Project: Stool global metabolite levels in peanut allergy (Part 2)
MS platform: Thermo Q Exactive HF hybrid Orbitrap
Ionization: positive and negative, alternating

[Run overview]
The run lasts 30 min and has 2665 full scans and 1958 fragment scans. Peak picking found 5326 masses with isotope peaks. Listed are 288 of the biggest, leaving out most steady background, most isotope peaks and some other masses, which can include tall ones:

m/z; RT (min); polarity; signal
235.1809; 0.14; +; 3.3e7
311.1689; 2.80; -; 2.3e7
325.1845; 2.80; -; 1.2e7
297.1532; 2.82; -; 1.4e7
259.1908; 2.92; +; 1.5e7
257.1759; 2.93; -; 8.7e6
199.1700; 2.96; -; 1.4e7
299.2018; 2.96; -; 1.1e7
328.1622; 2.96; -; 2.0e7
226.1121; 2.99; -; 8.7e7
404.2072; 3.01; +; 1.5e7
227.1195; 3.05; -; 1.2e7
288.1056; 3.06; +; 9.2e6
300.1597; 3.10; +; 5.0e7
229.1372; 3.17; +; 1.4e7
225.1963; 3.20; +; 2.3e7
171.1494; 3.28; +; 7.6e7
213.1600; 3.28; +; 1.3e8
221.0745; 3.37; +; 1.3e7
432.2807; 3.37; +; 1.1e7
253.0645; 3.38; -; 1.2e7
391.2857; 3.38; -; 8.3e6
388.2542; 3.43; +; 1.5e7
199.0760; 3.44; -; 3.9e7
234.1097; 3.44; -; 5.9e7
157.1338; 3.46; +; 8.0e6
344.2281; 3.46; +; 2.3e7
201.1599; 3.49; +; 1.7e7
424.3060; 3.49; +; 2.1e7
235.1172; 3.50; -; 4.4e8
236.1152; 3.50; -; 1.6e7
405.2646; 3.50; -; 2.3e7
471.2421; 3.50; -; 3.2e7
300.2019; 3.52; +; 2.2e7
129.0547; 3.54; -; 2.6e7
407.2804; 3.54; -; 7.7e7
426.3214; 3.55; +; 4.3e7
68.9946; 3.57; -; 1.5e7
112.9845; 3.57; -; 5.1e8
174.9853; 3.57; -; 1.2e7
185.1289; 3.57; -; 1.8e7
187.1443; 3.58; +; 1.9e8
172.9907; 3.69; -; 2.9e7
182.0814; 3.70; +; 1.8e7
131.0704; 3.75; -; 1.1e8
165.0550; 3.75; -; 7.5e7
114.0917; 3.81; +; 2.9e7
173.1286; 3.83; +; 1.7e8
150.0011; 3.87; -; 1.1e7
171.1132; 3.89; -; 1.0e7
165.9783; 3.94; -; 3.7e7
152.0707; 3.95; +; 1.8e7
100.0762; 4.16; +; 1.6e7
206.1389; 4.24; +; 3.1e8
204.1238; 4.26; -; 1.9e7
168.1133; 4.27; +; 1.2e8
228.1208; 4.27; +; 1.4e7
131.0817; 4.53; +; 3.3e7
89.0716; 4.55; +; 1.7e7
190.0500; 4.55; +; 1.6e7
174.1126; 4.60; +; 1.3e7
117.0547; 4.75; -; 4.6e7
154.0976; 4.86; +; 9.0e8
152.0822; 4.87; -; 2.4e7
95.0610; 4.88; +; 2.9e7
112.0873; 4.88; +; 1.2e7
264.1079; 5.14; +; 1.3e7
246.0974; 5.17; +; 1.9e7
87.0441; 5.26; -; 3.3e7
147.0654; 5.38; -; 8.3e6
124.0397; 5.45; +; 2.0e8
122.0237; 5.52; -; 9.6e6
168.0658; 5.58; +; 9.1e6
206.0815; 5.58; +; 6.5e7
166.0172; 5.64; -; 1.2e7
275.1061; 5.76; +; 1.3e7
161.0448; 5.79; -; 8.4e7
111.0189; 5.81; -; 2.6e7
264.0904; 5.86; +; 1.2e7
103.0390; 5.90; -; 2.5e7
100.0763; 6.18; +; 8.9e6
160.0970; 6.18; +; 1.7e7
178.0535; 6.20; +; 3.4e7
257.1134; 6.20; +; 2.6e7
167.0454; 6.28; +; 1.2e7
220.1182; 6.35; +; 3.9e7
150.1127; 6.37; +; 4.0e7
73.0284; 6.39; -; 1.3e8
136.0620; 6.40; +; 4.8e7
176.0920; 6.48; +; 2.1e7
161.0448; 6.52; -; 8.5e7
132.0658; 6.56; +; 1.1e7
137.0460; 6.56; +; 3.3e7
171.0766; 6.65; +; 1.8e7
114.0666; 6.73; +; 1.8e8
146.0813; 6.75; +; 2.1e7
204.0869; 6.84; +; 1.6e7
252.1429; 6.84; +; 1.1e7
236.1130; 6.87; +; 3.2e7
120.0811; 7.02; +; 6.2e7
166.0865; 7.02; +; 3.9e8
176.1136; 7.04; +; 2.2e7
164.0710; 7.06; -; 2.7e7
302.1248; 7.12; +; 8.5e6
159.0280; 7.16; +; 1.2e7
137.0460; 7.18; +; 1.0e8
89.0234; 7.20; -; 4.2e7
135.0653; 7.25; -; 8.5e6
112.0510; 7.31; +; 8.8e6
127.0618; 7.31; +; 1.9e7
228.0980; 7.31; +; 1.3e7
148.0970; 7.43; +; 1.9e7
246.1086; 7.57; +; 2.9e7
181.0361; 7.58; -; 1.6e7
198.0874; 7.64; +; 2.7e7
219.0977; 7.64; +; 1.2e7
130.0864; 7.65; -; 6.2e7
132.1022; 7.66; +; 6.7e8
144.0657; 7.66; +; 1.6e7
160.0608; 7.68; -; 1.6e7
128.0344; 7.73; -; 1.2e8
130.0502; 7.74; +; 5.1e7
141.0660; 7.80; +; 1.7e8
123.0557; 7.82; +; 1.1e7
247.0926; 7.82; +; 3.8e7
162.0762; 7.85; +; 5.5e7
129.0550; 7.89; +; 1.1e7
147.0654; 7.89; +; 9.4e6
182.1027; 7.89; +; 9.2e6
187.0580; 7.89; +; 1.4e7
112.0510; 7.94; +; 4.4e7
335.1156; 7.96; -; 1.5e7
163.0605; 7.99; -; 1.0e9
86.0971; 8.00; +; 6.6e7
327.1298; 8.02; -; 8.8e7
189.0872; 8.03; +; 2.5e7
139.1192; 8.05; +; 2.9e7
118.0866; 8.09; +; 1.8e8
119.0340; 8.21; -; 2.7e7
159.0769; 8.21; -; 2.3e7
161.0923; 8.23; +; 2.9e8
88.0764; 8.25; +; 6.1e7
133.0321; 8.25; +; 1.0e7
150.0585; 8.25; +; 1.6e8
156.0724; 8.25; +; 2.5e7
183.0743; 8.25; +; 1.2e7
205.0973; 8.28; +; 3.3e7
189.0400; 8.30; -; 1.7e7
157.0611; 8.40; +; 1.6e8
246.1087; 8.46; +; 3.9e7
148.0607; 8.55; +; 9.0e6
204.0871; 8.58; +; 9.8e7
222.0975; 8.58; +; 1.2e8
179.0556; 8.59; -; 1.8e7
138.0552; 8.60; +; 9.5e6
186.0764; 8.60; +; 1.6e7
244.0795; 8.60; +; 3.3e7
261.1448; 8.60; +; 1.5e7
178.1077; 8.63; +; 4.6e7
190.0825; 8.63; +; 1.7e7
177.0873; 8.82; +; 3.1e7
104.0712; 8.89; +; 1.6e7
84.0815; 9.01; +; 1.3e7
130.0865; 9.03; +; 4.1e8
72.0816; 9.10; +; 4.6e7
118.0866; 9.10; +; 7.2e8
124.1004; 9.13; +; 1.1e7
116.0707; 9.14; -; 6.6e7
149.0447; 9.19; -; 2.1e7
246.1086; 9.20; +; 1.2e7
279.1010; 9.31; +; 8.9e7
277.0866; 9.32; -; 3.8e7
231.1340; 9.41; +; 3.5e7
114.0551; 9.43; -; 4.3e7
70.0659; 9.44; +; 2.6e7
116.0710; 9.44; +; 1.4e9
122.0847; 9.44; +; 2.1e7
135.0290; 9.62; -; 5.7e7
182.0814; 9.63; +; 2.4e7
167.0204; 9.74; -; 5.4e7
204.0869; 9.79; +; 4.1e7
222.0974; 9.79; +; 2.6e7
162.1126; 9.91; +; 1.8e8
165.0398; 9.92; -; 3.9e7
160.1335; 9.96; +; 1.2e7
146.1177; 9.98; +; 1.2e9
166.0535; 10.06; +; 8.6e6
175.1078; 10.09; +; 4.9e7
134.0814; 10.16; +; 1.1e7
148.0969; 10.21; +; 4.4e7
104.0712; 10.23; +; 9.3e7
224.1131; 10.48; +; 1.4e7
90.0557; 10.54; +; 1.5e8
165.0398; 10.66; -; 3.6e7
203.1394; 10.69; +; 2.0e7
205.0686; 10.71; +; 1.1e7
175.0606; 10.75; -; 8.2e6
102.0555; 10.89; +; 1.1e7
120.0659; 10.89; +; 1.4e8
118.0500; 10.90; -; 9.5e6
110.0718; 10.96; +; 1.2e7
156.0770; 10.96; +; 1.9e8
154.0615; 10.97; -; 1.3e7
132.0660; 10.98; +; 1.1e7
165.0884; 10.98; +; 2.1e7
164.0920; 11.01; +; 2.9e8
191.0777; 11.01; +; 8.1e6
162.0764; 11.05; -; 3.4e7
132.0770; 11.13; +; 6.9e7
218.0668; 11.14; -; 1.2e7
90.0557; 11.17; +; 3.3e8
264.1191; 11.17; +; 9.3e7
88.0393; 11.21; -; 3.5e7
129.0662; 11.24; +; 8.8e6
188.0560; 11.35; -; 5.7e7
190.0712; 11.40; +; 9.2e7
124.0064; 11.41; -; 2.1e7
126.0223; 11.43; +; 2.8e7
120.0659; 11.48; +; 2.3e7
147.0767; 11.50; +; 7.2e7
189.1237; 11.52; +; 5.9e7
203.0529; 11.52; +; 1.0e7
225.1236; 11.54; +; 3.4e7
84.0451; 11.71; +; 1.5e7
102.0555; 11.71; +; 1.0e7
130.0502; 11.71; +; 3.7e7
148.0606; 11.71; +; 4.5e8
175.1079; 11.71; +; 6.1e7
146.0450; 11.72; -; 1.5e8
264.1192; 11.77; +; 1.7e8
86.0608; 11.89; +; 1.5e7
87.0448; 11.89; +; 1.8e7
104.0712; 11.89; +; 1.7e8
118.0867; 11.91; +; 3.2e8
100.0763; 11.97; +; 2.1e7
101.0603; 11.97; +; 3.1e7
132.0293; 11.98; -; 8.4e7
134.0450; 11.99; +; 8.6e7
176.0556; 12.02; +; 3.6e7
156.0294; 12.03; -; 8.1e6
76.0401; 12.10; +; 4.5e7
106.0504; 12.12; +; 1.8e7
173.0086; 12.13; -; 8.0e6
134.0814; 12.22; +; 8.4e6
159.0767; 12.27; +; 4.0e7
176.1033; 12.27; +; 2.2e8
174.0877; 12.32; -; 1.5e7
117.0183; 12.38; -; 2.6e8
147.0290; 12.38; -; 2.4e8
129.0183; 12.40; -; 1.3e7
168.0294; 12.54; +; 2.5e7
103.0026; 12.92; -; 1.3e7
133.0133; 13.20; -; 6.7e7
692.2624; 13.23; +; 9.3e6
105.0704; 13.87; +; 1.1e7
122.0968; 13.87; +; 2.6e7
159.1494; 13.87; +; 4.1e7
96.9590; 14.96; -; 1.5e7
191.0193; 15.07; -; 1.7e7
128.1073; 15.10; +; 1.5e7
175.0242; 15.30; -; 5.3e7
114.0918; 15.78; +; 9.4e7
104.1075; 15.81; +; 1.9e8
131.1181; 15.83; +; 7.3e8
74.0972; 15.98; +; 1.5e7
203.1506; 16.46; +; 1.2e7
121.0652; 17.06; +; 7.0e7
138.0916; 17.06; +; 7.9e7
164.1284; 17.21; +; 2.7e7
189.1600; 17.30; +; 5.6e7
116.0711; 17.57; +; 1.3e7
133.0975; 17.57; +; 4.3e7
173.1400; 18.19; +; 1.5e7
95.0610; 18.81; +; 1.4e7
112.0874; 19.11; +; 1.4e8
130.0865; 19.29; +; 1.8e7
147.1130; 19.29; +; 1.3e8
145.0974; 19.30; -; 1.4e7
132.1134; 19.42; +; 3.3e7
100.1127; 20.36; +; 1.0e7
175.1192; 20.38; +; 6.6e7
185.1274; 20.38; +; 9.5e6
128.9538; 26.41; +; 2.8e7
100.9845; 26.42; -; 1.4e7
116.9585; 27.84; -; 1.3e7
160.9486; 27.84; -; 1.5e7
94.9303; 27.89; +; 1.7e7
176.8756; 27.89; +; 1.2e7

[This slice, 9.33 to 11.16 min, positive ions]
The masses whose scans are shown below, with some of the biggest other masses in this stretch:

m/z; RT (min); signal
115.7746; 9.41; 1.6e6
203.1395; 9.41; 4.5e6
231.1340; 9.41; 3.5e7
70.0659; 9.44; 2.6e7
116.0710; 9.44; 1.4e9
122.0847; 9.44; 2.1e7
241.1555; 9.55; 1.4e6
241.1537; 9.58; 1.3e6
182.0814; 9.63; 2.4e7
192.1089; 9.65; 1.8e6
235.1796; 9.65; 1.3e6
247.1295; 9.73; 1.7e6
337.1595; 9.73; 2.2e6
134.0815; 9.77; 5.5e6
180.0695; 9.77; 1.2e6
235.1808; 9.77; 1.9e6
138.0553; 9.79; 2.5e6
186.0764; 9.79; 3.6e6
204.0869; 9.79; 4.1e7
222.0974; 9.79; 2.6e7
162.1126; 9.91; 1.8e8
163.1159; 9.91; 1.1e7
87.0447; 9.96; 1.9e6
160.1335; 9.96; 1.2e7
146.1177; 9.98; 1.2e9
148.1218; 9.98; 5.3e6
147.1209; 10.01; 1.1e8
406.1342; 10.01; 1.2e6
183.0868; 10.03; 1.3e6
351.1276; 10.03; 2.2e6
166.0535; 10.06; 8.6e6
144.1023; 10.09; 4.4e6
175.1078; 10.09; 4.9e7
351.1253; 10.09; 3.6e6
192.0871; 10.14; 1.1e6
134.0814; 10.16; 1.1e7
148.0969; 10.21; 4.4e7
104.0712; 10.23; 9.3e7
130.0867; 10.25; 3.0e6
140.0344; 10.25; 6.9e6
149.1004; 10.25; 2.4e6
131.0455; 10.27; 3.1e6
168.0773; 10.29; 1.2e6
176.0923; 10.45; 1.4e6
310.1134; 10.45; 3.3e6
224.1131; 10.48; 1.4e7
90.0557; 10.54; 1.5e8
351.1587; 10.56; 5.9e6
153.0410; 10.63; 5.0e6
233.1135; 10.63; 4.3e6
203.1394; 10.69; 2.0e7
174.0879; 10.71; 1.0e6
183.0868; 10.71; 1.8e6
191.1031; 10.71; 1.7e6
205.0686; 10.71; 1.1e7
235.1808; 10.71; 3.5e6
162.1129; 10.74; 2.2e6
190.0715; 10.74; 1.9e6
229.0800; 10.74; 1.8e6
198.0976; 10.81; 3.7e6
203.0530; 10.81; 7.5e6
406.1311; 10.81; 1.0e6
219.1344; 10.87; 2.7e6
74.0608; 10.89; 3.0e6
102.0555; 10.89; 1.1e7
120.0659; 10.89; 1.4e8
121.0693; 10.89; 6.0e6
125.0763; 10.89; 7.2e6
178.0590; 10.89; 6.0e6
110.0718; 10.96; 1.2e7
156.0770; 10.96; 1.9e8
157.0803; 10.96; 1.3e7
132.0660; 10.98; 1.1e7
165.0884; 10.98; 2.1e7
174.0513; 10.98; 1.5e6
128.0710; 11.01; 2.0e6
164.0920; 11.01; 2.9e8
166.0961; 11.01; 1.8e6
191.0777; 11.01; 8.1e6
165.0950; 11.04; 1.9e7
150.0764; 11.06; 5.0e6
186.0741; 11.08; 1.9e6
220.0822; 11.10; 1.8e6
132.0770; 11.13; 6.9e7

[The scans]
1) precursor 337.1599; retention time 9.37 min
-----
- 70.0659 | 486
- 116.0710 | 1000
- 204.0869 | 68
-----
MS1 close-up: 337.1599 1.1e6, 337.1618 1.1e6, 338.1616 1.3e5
Best ion formula, uncertain: C13H25N2O8+. Estimated probability 0.60.
Assigned peaks: 204.0869 C8H14NO5+; 116.0710 C5H10NO2+; 70.0659 C4H8N+
Ranked candidates for C13H24N2O8 [M+H]+: 43% CC(=O)NC1C(O)OC(CO)C(O)C1OC(C)CNCC(=O)O; 57% other

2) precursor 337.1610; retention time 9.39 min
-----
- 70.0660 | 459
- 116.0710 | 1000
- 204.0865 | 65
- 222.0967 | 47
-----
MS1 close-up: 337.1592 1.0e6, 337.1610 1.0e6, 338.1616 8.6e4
Best ion formula, uncertain: C13H25N2O8+. Estimated probability 0.60.
Assigned peaks: 222.0967 C8H16NO6+; 204.0865 C8H14NO5+; 116.0710 C5H10NO2+; 70.0660 C4H8N+
Ranked candidates for C13H24N2O8 [M+H]+: 43% CC(=O)NC1C(O)OC(CO)C(O)C1OC(C)CNCC(=O)O; 57% other

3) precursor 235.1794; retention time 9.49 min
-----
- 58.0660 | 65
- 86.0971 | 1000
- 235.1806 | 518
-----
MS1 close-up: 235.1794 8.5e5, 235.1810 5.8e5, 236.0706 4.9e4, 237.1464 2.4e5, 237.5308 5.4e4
Likely formula C14H22N2O ([M+H]+, ion C14H23N2O+). Estimated probability 0.99.
Assigned peaks: 235.1806 C14H23N2O+ precursor; 86.0971 C5H12N+; 58.0660 C3H8N+

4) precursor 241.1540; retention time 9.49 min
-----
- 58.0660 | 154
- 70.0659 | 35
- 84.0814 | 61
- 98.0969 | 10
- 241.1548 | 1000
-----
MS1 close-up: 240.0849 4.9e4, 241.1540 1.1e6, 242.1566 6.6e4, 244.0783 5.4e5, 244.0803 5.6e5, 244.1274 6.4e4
The ion is C12H21N2O3+. Estimated probability 1.00.
Assigned peaks: 241.1548 C12H21N2O3+ precursor; 98.0969 C6H12N+; 84.0814 C5H10N+; 70.0659 C4H8N+; 58.0660 C3H8N+

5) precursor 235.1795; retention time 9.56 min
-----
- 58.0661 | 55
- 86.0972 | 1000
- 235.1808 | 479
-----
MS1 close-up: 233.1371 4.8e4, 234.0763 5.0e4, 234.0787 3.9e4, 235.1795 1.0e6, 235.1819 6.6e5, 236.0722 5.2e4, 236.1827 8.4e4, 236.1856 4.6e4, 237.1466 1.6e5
Likely formula C14H22N2O ([M+H]+, ion C14H23N2O+). Estimated probability 0.99.
Assigned peaks: 235.1808 C14H23N2O+ precursor; 86.0972 C5H12N+; 58.0661 C3H8N+

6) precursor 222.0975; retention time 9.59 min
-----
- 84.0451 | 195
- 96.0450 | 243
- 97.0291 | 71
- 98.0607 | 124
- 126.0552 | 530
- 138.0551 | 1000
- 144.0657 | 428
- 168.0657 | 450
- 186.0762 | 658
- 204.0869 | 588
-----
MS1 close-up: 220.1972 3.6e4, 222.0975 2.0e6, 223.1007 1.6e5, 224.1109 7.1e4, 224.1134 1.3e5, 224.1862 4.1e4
[M+H]+, C8H15NO6, CC(=O)NC1C(O)OC(CO)C(O)C1O, N-acetylglucosamine [level 2] The spectrum does not separate it from N-Acetyl-D-Mannosamine (CC(=O)NC(C=O)C(O)C(O)C(O)CO).
Assigned peaks: 204.0869 C8H14NO5+ loss of H2O; 186.0762 C8H12NO4+ loss of 2 H2O; 168.0657 C8H10NO3+ loss of 3 H2O; 144.0657 C6H10NO3+ loss of C2H6O3; 138.0551 C7H8NO2+; 126.0552 C6H8NO2+; 98.0607 C5H8NO+; 97.0291 C5H5O2+; 96.0450 C5H6NO+; 84.0451 C4H6NO+

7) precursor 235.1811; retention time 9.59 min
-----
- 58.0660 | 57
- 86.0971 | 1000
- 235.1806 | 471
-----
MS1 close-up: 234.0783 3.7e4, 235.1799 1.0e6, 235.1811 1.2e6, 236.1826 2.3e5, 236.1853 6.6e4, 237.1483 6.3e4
Likely formula C14H22N2O ([M+H]+, ion C14H23N2O+). Estimated probability 0.99.
Assigned peaks: 235.1806 C14H23N2O+ precursor; 86.0971 C5H12N+; 58.0660 C3H8N+

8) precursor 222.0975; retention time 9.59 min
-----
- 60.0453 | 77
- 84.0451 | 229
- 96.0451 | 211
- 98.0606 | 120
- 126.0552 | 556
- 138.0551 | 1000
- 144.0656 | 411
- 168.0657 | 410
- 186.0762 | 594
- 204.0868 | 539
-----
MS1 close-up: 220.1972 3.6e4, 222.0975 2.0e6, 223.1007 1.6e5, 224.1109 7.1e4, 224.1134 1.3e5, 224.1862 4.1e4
[M+H]+, C8H15NO6, CC(=O)NC1C(O)OC(CO)C(O)C1O, N-acetylglucosamine [level 2] The isomer N-Acetyl-D-Mannosamine (CC(=O)NC(C=O)C(O)C(O)C(O)CO) fits about as well.
Assigned peaks: 204.0868 C8H14NO5+ loss of H2O; 186.0762 C8H12NO4+ loss of 2 H2O; 168.0657 C8H10NO3+ loss of 3 H2O; 144.0656 C6H10NO3+ loss of C2H6O3; 138.0551 C7H8NO2+; 126.0552 C6H8NO2+; 98.0606 C5H8NO+; 96.0451 C5H6NO+; 84.0451 C4H6NO+; 60.0453 C2H6NO+

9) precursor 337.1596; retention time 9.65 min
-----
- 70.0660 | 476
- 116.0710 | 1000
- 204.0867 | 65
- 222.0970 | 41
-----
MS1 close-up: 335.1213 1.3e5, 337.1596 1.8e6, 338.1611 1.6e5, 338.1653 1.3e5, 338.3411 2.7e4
Best ion formula, uncertain: C13H25N2O8+. Estimated probability 0.60.
Assigned peaks: 222.0970 C8H16NO6+; 204.0867 C8H14NO5+; 116.0710 C5H10NO2+; 70.0660 C4H8N+
Ranked candidates for C13H24N2O8 [M+H]+: 43% CC(=O)NC1C(O)OC(CO)C(O)C1OC(C)CNCC(=O)O; 57% other

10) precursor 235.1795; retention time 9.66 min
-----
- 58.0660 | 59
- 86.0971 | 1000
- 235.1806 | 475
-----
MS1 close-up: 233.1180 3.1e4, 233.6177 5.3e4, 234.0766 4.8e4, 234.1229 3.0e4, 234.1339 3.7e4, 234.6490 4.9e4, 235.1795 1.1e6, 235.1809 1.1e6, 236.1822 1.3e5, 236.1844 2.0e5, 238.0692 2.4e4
Likely formula C14H22N2O ([M+H]+, ion C14H23N2O+). Estimated probability 0.99.
Assigned peaks: 235.1806 C14H23N2O+ precursor; 86.0971 C5H12N+; 58.0660 C3H8N+

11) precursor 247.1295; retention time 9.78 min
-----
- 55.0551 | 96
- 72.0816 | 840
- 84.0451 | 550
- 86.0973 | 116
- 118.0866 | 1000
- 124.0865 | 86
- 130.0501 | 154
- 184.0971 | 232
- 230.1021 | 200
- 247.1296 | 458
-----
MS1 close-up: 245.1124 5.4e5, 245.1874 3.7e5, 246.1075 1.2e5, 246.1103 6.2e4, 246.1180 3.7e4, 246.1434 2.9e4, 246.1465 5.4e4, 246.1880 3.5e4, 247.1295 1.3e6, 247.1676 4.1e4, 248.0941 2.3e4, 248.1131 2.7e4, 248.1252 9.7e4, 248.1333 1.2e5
[M+H]+ of C10H18N2O5, probably gamma-glutamylvaline, CC(C)C(NC(=O)CCC(N)C(=O)O)C(=O)O. Estimated probability 0.70.
Assigned peaks: 247.1296 C10H19N2O5+ precursor; 230.1021 C10H16NO5+ loss of NH3; 184.0971 C9H14NO3+ loss of CH5NO2; 130.0501 C5H8NO3+; 118.0866 C5H12NO2+; 86.0973 C5H12N+; 84.0451 C4H6NO+; 72.0816 C4H10N+ valine immonium; 55.0551 C4H7+
Ranked candidates for C10H18N2O5 [M+H]+: 70% gamma-glutamylvaline, CC(C)C(NC(=O)CCC(N)C(=O)O)C(=O)O; 4% 2-amino-5-[[(1S)-1-carboxybutyl]amino]-5-oxopentanoic acid, CCCC(NC(=O)CCC(N)C(=O)O)C(=O)O; 26% other

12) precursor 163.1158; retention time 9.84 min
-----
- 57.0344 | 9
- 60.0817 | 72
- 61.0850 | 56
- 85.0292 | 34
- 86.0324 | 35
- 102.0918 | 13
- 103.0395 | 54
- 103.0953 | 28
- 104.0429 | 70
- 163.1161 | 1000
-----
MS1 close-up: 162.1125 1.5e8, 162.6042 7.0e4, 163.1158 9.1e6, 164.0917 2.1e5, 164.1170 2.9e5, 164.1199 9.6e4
The ion is C7H16NO3+. What was isolated is the M+1 isotope of that ion.

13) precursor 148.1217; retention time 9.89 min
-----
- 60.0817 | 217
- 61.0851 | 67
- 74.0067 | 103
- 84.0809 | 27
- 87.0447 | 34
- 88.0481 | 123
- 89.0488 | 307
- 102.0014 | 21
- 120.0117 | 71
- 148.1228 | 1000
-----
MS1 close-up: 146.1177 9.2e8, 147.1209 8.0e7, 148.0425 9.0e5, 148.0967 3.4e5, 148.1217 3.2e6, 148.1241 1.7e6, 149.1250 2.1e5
Losses from the precursor: C3H9N to 89.0488.

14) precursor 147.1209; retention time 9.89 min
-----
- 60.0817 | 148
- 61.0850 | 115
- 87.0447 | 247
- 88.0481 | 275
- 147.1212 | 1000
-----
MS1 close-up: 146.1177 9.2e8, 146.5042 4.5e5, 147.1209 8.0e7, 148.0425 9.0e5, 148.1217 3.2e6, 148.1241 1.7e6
The ion is C7H16NO2+. What was isolated is the M+1 isotope of that ion. Estimated probability 0.98.

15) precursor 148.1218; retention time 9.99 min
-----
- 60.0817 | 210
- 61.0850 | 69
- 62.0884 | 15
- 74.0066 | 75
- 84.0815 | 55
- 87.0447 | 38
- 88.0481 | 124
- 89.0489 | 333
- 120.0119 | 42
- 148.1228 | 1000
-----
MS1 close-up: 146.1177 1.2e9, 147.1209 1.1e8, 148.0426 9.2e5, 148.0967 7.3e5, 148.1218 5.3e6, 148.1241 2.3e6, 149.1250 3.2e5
Losses from the precursor: C3H9N to 89.0489.

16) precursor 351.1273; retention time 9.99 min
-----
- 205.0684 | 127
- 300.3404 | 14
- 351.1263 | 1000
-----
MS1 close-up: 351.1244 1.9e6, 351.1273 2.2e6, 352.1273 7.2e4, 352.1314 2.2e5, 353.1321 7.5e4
Best ion formula, uncertain: C12H24NaO10+. Estimated probability 0.56.
Assigned peaks: 351.1263 C12H24NaO10+ precursor; 205.0684 C6H14NaO6+

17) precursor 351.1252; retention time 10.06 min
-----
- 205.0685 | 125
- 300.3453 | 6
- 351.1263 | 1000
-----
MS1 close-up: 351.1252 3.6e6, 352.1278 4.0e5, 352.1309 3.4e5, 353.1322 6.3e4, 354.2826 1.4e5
Best ion formula, uncertain: C12H24NaO10+. Estimated probability 0.56.
Assigned peaks: 351.1263 C12H24NaO10+ precursor; 205.0685 C6H14NaO6+

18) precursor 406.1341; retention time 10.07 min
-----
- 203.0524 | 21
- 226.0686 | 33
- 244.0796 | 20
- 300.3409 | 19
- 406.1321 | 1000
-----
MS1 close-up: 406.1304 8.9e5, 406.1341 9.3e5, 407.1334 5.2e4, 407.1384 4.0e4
Likely formula C14H25NO11 ([M+Na]+, ion C14H25NNaO11+). Estimated probability 0.74.
Assigned peaks: 406.1321 C14H25NNaO11+ precursor; 244.0796 C8H15NNaO6+; 226.0686 C8H13NNaO5+; 203.0524 C6H12NaO6+
Ranked candidates for C14H25NO11 [M+Na]+: 32% Glycan Lacto-N-biose, CC(=O)NC1C(O)OC(CO)C(O)C1OC1OC(CO)C(O)C(O)C1O; 15% CC(=O)NC1C(CO)OC(O)C(O)C1OC1OC(CO)C(O)C(O)C1O; 12% beta-GalNAc-(1->4)-Gal, CC(=O)NC1C(OC2C(CO)OC(O)C(O)C2O)OC(CO)C(O)C1O; 6% Gal.beta.1-4GlcNAc, CC(=O)NC1C(O)OC(CO)C(OC2OC(CO)C(O)C(O)C2O)C1O; 6% beta-Galp-(1->6)-GlcNAcp, CC(=O)NC1C(O)OC(COC2OC(CO)C(O)C(O)C2O)C(O)C1O; 29% other

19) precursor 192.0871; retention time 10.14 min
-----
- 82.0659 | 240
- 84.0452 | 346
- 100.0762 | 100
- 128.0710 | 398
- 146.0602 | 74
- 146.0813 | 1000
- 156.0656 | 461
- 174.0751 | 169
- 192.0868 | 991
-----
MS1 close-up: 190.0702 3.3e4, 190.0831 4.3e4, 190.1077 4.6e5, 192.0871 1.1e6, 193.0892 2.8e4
[M+H]+ of C7H13NO5; best candidate, uncertain: 2-(2-hydroxyethylamino)pentanedioic acid, O=C(O)CCC(NCCO)C(=O)O. Estimated probability 0.67.
Assigned peaks: 192.0868 C7H14NO5+ precursor; 156.0656 C7H10NO3+ loss of 2 H2O; 146.0813 C6H12NO3+ loss of CH2O2; 128.0710 C6H10NO2+ loss of CH2O2 + H2O; 100.0762 C5H10NO+ loss of C2H4O4; 84.0452 C4H6NO+; 82.0659 C5H8N+
Ranked candidates for C7H13NO5 [M+H]+: 67% 2-(2-hydroxyethylamino)pentanedioic acid, O=C(O)CCC(NCCO)C(=O)O; 3% CC(C(O)O)N1CC(O)C1C(=O)O (in silico); 30% other

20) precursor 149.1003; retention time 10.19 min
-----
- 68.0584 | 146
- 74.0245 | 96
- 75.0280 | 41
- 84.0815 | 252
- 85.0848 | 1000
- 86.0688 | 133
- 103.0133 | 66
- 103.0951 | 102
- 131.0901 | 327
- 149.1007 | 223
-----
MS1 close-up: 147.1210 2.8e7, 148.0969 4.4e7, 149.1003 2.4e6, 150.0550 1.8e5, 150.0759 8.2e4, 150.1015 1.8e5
The ion is C6H14NO3+. What was isolated is the M+1 isotope of that ion.

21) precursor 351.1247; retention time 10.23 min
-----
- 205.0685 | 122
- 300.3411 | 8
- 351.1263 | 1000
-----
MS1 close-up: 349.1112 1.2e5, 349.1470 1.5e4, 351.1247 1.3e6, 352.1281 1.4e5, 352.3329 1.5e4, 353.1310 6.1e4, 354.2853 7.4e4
Best ion formula, uncertain: C12H24NaO10+. Estimated probability 0.56.
Assigned peaks: 351.1263 C12H24NaO10+ precursor; 205.0685 C6H14NaO6+

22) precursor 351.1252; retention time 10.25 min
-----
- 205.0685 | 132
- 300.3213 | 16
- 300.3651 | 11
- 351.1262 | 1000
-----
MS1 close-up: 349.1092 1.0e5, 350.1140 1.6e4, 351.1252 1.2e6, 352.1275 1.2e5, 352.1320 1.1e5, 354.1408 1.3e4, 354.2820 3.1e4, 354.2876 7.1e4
Best ion formula, uncertain: C12H24NaO10+. Estimated probability 0.72.
Assigned peaks: 351.1262 C12H24NaO10+ precursor; 205.0685 C6H14NaO6+
Ranked candidates for C12H24O10 [M+Na]+: 9% alpha-Fucp-(1->3)-mannitol, CC1OC(OC(C(O)CO)C(O)C(O)CO)C(O)C(O)C1O; 4% CC1OC(OCC(O)C(O)C(O)C(O)CO)C(O)C(O)C1O; 3% alpha-Fucp-(1->2)-Man-OH, CC1OC(OC(CO)C(O)C(O)C(O)CO)C(O)C(O)C1O; 84% other

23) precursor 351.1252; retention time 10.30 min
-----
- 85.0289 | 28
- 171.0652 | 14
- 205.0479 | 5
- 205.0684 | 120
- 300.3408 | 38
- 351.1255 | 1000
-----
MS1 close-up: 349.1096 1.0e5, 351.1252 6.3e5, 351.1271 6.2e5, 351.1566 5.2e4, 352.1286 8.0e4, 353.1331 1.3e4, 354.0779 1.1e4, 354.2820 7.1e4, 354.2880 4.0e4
Best ion formula, uncertain: C12H24NaO10+. Estimated probability 0.64. The spectrum may be mixed.
Assigned peaks: 351.1255 C12H24NaO10+ precursor; 205.0684 C6H14NaO6+; 171.0652 C8H11O4+; 85.0289 C4H5O2+
Ranked candidates for C12H24O10 [M+Na]+: 11% CC1OC(OCC(O)C(O)C(O)C(O)CO)C(O)C(O)C1O; 4% alpha-Fucp-(1->3)-mannitol, CC1OC(OC(C(O)CO)C(O)C(O)CO)C(O)C(O)C1O; 85% other

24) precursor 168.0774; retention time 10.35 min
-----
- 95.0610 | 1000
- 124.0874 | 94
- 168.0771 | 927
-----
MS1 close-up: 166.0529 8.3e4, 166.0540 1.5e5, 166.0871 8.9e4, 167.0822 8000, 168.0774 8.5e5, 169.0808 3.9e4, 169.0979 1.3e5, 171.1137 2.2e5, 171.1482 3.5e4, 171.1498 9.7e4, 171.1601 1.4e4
[M+H]+ of C7H9N3O2, probably Spinacine, O=C(O)C1Cc2[nH]cnc2CN1. Estimated probability 0.86.
Assigned peaks: 168.0771 C7H10N3O2+ precursor; 124.0874 C6H10N3+ loss of CO2; 95.0610 C5H7N2+ loss of C2H3NO2
Ranked candidates for C7H9N3O2 [M+H]+: 86% Spinacine, O=C(O)C1Cc2[nH]cnc2CN1; 14% other

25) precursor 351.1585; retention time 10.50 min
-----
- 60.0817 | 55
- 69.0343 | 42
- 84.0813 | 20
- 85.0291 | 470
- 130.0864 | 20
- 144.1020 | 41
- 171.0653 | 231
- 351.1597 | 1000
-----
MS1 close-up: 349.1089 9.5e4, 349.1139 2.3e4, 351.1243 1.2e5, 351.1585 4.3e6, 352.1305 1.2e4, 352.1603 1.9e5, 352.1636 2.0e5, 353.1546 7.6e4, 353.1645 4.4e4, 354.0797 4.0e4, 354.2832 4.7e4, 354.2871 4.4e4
Best ion formula, uncertain: C14H27N2O6S+. Estimated probability 0.63.
Assigned peaks: 351.1597 C14H27N2O6S+ precursor; 171.0653 C8H11O4+; 144.1020 C7H14NO2+; 130.0864 C6H12NO2+; 85.0291 C4H5O2+; 84.0813 C5H10N+; 69.0343 C4H5O+; 60.0817 C3H10N+
Ranked candidates for C14H26N2O6S [M+H]+: 12% CC(CC(=O)OC(CC(=O)[O-])C[N+](C)(C)C)SCC(N)C(=O)O (in silico); 88% other

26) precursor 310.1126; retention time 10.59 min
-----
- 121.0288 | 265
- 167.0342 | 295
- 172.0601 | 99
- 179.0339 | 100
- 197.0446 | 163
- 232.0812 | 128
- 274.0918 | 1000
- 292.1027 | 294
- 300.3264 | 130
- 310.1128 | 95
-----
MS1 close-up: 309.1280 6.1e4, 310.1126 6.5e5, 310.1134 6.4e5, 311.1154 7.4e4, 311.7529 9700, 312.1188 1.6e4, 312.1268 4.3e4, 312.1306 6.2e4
Neutral formula C11H19NO9 ([M+H]+); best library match N-acetylneuraminate, SMILES CC(=O)NC1C(O)CC(O)(C(=O)O)OC1C(O)C(O)CO. Ambiguous: Aceneuramic acid (CC(=O)NC(C(O)CC(=O)C(=O)O)C(O)C(O)C(O)CO) fits too.
Assigned peaks: 310.1128 C11H20NO9+ precursor; 292.1027 C11H18NO8+ loss of H2O; 274.0918 C11H16NO7+ loss of 2 H2O; 232.0812 C9H14NO6+ loss of C2H6O3; 197.0446 C9H9O5+; 179.0339 C9H7O4+; 172.0601 C7H10NO4+; 167.0342 C8H7O4+; 121.0288 C7H5O2+

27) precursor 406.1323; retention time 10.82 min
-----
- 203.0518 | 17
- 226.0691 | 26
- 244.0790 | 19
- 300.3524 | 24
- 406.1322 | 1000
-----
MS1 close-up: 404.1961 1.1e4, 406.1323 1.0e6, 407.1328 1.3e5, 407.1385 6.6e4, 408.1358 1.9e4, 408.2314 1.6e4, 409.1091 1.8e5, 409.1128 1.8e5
Likely Glycan Lacto-N-biose, CC(=O)NC1C(O)OC(CO)C(O)C1OC1OC(CO)C(O)C(O)C1O or a close isomer (C14H25NO11, [M+Na]+). Estimated probability 0.89.
Assigned peaks: 406.1322 C14H25NNaO11+ precursor; 244.0790 C8H15NNaO6+; 226.0691 C8H13NNaO5+; 203.0518 C6H12NaO6+
Ranked candidates for C14H25NO11 [M+Na]+: 13% Glycan Lacto-N-biose, CC(=O)NC1C(O)OC(CO)C(O)C1OC1OC(CO)C(O)C(O)C1O; 7% alpha-GlcpNAc-(1->1)-Glcp, CC(=O)NC1C(OC2OC(CO)C(O)C(O)C2O)OC(CO)C(O)C1O; 6% beta-GalNAc-(1->4)-Gal, CC(=O)NC1C(OC2C(CO)OC(O)C(O)C2O)OC(CO)C(O)C1O; 5% GlcNAcbeta1-3Galbeta, CC(=O)NC1C(OC2C(O)C(O)OC(CO)C2O)OC(CO)C(O)C1O; 3% CC(=O)NC1C(CO)OC(O)C(O)C1OC1OC(CO)C(O)C(O)C1O; 66% other

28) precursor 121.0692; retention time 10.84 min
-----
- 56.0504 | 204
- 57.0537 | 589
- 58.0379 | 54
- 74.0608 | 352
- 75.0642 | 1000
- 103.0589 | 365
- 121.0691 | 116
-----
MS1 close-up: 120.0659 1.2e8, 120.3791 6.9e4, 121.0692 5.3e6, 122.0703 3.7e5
Best ion formula, uncertain: C4H10NO3+. What was isolated is the M+1 isotope of that ion.

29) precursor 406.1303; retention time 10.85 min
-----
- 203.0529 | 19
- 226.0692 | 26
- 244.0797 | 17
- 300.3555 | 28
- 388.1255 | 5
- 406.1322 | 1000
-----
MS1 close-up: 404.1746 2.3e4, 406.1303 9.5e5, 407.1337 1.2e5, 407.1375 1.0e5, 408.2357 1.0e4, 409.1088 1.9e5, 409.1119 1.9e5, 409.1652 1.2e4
The ion is C14H25NNaO11+. Estimated probability 0.97.
Assigned peaks: 406.1322 C14H25NNaO11+ precursor; 244.0797 C8H15NNaO6+; 226.0692 C8H13NNaO5+; 203.0529 C6H12NaO6+

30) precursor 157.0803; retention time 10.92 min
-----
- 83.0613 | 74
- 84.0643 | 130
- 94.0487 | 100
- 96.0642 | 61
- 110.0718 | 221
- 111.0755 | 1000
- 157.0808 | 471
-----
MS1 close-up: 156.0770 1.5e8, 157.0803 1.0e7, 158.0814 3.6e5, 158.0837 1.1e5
The ion is C6H10N3O2+. What was isolated is the M+1 isotope of that ion.

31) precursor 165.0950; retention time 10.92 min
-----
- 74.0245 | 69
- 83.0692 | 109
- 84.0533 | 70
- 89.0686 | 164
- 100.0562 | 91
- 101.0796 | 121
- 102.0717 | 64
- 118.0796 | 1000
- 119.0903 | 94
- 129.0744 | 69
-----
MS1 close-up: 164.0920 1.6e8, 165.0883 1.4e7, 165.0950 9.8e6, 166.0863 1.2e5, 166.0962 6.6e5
The ion is C6H14NO4+. What was isolated is the M+1 isotope of that ion. The spectrum may be mixed.

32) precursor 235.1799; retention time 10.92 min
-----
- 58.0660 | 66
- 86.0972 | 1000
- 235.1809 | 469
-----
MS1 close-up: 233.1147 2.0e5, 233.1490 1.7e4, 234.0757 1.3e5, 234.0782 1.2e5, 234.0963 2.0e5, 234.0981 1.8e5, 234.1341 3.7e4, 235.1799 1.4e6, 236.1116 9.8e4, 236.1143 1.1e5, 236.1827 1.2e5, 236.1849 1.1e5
Likely formula C14H22N2O ([M+H]+, ion C14H23N2O+). Estimated probability 0.99.
Assigned peaks: 235.1809 C14H23N2O+ precursor; 86.0972 C5H12N+; 58.0660 C3H8N+

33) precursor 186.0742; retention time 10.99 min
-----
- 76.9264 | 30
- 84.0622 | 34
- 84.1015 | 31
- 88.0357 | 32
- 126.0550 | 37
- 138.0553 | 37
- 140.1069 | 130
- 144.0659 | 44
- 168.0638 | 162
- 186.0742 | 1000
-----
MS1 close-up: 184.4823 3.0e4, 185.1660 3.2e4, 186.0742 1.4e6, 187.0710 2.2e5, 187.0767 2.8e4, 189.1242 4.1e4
Best ion formula, uncertain: C6H13NNaO4+.

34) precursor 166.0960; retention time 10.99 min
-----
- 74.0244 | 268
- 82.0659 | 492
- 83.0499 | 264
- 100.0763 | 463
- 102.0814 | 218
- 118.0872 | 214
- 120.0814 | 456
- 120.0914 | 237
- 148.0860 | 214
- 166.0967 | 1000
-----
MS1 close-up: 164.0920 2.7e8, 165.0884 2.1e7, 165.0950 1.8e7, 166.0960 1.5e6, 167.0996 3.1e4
Losses from the precursor: H2O to 148.0860, CH2O2 to 120.0914. Fragments with one fitting formula: 118.0872 C5H12NO2+, 100.0763 C5H10NO+, 83.0499 C5H7O+, 82.0659 C5H8N+.

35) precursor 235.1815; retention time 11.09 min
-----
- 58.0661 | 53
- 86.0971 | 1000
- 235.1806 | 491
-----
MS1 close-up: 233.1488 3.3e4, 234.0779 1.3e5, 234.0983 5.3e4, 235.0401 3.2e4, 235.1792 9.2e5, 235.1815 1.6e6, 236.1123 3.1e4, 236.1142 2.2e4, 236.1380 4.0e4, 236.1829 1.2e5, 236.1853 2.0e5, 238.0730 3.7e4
Likely formula C14H22N2O ([M+H]+, ion C14H23N2O+). Estimated probability 0.99.
Assigned peaks: 235.1806 C14H23N2O+ precursor; 86.0971 C5H12N+; 58.0661 C3H8N+

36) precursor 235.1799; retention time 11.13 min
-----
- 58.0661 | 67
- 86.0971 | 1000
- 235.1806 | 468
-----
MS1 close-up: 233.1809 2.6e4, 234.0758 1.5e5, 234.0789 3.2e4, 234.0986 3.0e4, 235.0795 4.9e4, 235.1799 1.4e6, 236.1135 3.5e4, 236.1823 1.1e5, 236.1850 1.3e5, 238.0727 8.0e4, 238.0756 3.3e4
Likely formula C14H22N2O ([M+H]+, ion C14H23N2O+). Estimated probability 0.99.
Assigned peaks: 235.1806 C14H23N2O+ precursor; 86.0971 C5H12N+; 58.0661 C3H8N+

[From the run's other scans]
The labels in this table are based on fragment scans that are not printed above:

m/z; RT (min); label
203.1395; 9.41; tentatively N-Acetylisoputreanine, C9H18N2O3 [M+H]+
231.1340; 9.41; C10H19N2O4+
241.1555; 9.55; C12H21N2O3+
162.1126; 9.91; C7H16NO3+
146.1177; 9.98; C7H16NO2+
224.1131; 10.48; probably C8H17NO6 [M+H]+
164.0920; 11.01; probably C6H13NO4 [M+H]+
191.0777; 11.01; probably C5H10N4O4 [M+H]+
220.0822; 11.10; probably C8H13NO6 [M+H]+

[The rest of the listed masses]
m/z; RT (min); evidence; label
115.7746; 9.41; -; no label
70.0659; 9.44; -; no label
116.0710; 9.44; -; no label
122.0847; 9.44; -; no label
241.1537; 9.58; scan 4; C12H21N2O3+
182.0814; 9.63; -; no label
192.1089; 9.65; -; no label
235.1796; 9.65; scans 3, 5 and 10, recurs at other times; probably C14H22N2O [M+H]+ (perhaps background, or a peak's tail)
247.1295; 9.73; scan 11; likely gamma-glutamylvaline, C10H18N2O5 [M+H]+
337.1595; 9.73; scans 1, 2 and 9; tentatively C13H25N2O8+
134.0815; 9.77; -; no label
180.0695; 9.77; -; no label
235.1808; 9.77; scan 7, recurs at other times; probably C14H22N2O [M+H]+ (perhaps background, or a peak's tail)
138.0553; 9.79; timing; probably an in-source fragment of the molecule that gives 222.0974 (putatively N-acetylglucosamine or an isomer)
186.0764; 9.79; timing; probably [M+H-2H2O]+ of the molecule that gives 222.0974 (putatively N-acetylglucosamine or an isomer)
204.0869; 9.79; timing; probably [M+H-H2O]+ of the molecule that gives 222.0974 (putatively N-acetylglucosamine or an isomer)
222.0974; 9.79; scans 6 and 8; putatively N-acetylglucosamine or an isomer, C8H15NO6 [M+H]+
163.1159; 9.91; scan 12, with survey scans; probably an isotope peak of 162.1126
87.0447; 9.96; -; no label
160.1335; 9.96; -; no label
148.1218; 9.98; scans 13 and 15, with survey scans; probably an isotope peak of 146.1177
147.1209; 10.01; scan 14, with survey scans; probably an isotope peak of 146.1177
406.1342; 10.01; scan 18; probably C14H25NO11 [M+Na]+
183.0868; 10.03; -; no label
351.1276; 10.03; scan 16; tentatively C12H24NaO10+
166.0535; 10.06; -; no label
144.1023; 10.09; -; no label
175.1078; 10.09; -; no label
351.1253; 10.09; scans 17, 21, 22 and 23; tentatively C12H24NaO10+
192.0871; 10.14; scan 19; tentatively 2-(2-hydroxyethylamino)pentanedioic acid, C7H13NO5 [M+H]+
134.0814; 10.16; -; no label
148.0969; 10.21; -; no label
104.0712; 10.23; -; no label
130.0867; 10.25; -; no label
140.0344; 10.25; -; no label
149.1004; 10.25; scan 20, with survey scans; probably an isotope peak of 148.0969
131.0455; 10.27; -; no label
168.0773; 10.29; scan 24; likely Spinacine, C7H9N3O2 [M+H]+
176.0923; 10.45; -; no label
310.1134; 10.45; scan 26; putatively N-acetylneuraminate or an isomer, C11H19NO9 [M+H]+
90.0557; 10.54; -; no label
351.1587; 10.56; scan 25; tentatively C14H27N2O6S+
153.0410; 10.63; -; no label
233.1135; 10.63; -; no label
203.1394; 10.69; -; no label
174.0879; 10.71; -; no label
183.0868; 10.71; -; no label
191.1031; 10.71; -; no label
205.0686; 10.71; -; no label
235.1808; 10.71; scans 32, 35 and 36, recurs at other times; probably C14H22N2O [M+H]+ (perhaps background, or a peak's tail)
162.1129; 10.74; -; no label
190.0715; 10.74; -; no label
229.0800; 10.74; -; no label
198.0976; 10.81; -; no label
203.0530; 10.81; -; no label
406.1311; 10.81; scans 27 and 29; likely Glycan Lacto-N-biose or an isomer, C14H25NO11 [M+Na]+
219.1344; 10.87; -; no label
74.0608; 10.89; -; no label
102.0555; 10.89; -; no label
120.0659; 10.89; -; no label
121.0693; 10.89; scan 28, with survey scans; probably an isotope peak of 120.0659
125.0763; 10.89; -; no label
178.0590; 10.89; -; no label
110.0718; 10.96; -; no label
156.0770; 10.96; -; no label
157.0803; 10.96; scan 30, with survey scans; probably an isotope peak of 156.0770
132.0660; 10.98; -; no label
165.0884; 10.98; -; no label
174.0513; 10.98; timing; probably [M+H-NH3]+ of the molecule that gives 191.0777 (C5H10N4O4)
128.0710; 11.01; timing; probably [M+H-2H2O]+ of the molecule that gives 164.0920 (C6H13NO4)
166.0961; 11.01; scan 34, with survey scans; probably an isotope peak of 164.0920
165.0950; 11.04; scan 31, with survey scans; probably an isotope peak of 164.0920
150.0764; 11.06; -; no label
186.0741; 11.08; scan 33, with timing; probably [M+Na]+ of the molecule that gives 164.0920 (C6H13NO4)
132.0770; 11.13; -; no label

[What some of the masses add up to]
- At 9.79 min, 4 masses probably come from one molecule, putatively N-acetylglucosamine or an isomer (C8H15NO6): 222.0974 [M+H]+, 204.0869 [M+H-H2O]+, 186.0764 [M+H-2H2O]+ and 138.0553 fragment.
- At 11.01 min, 3 masses probably come from one molecule, C6H13NO4: 164.0920 [M+H]+, 186.0741 [M+Na]+ and 128.0710 [M+H-2H2O]+.
- At 11.01 min, 2 masses probably come from one molecule, C5H10N4O4: 191.0777 [M+H]+ and 174.0513 [M+H-NH3]+.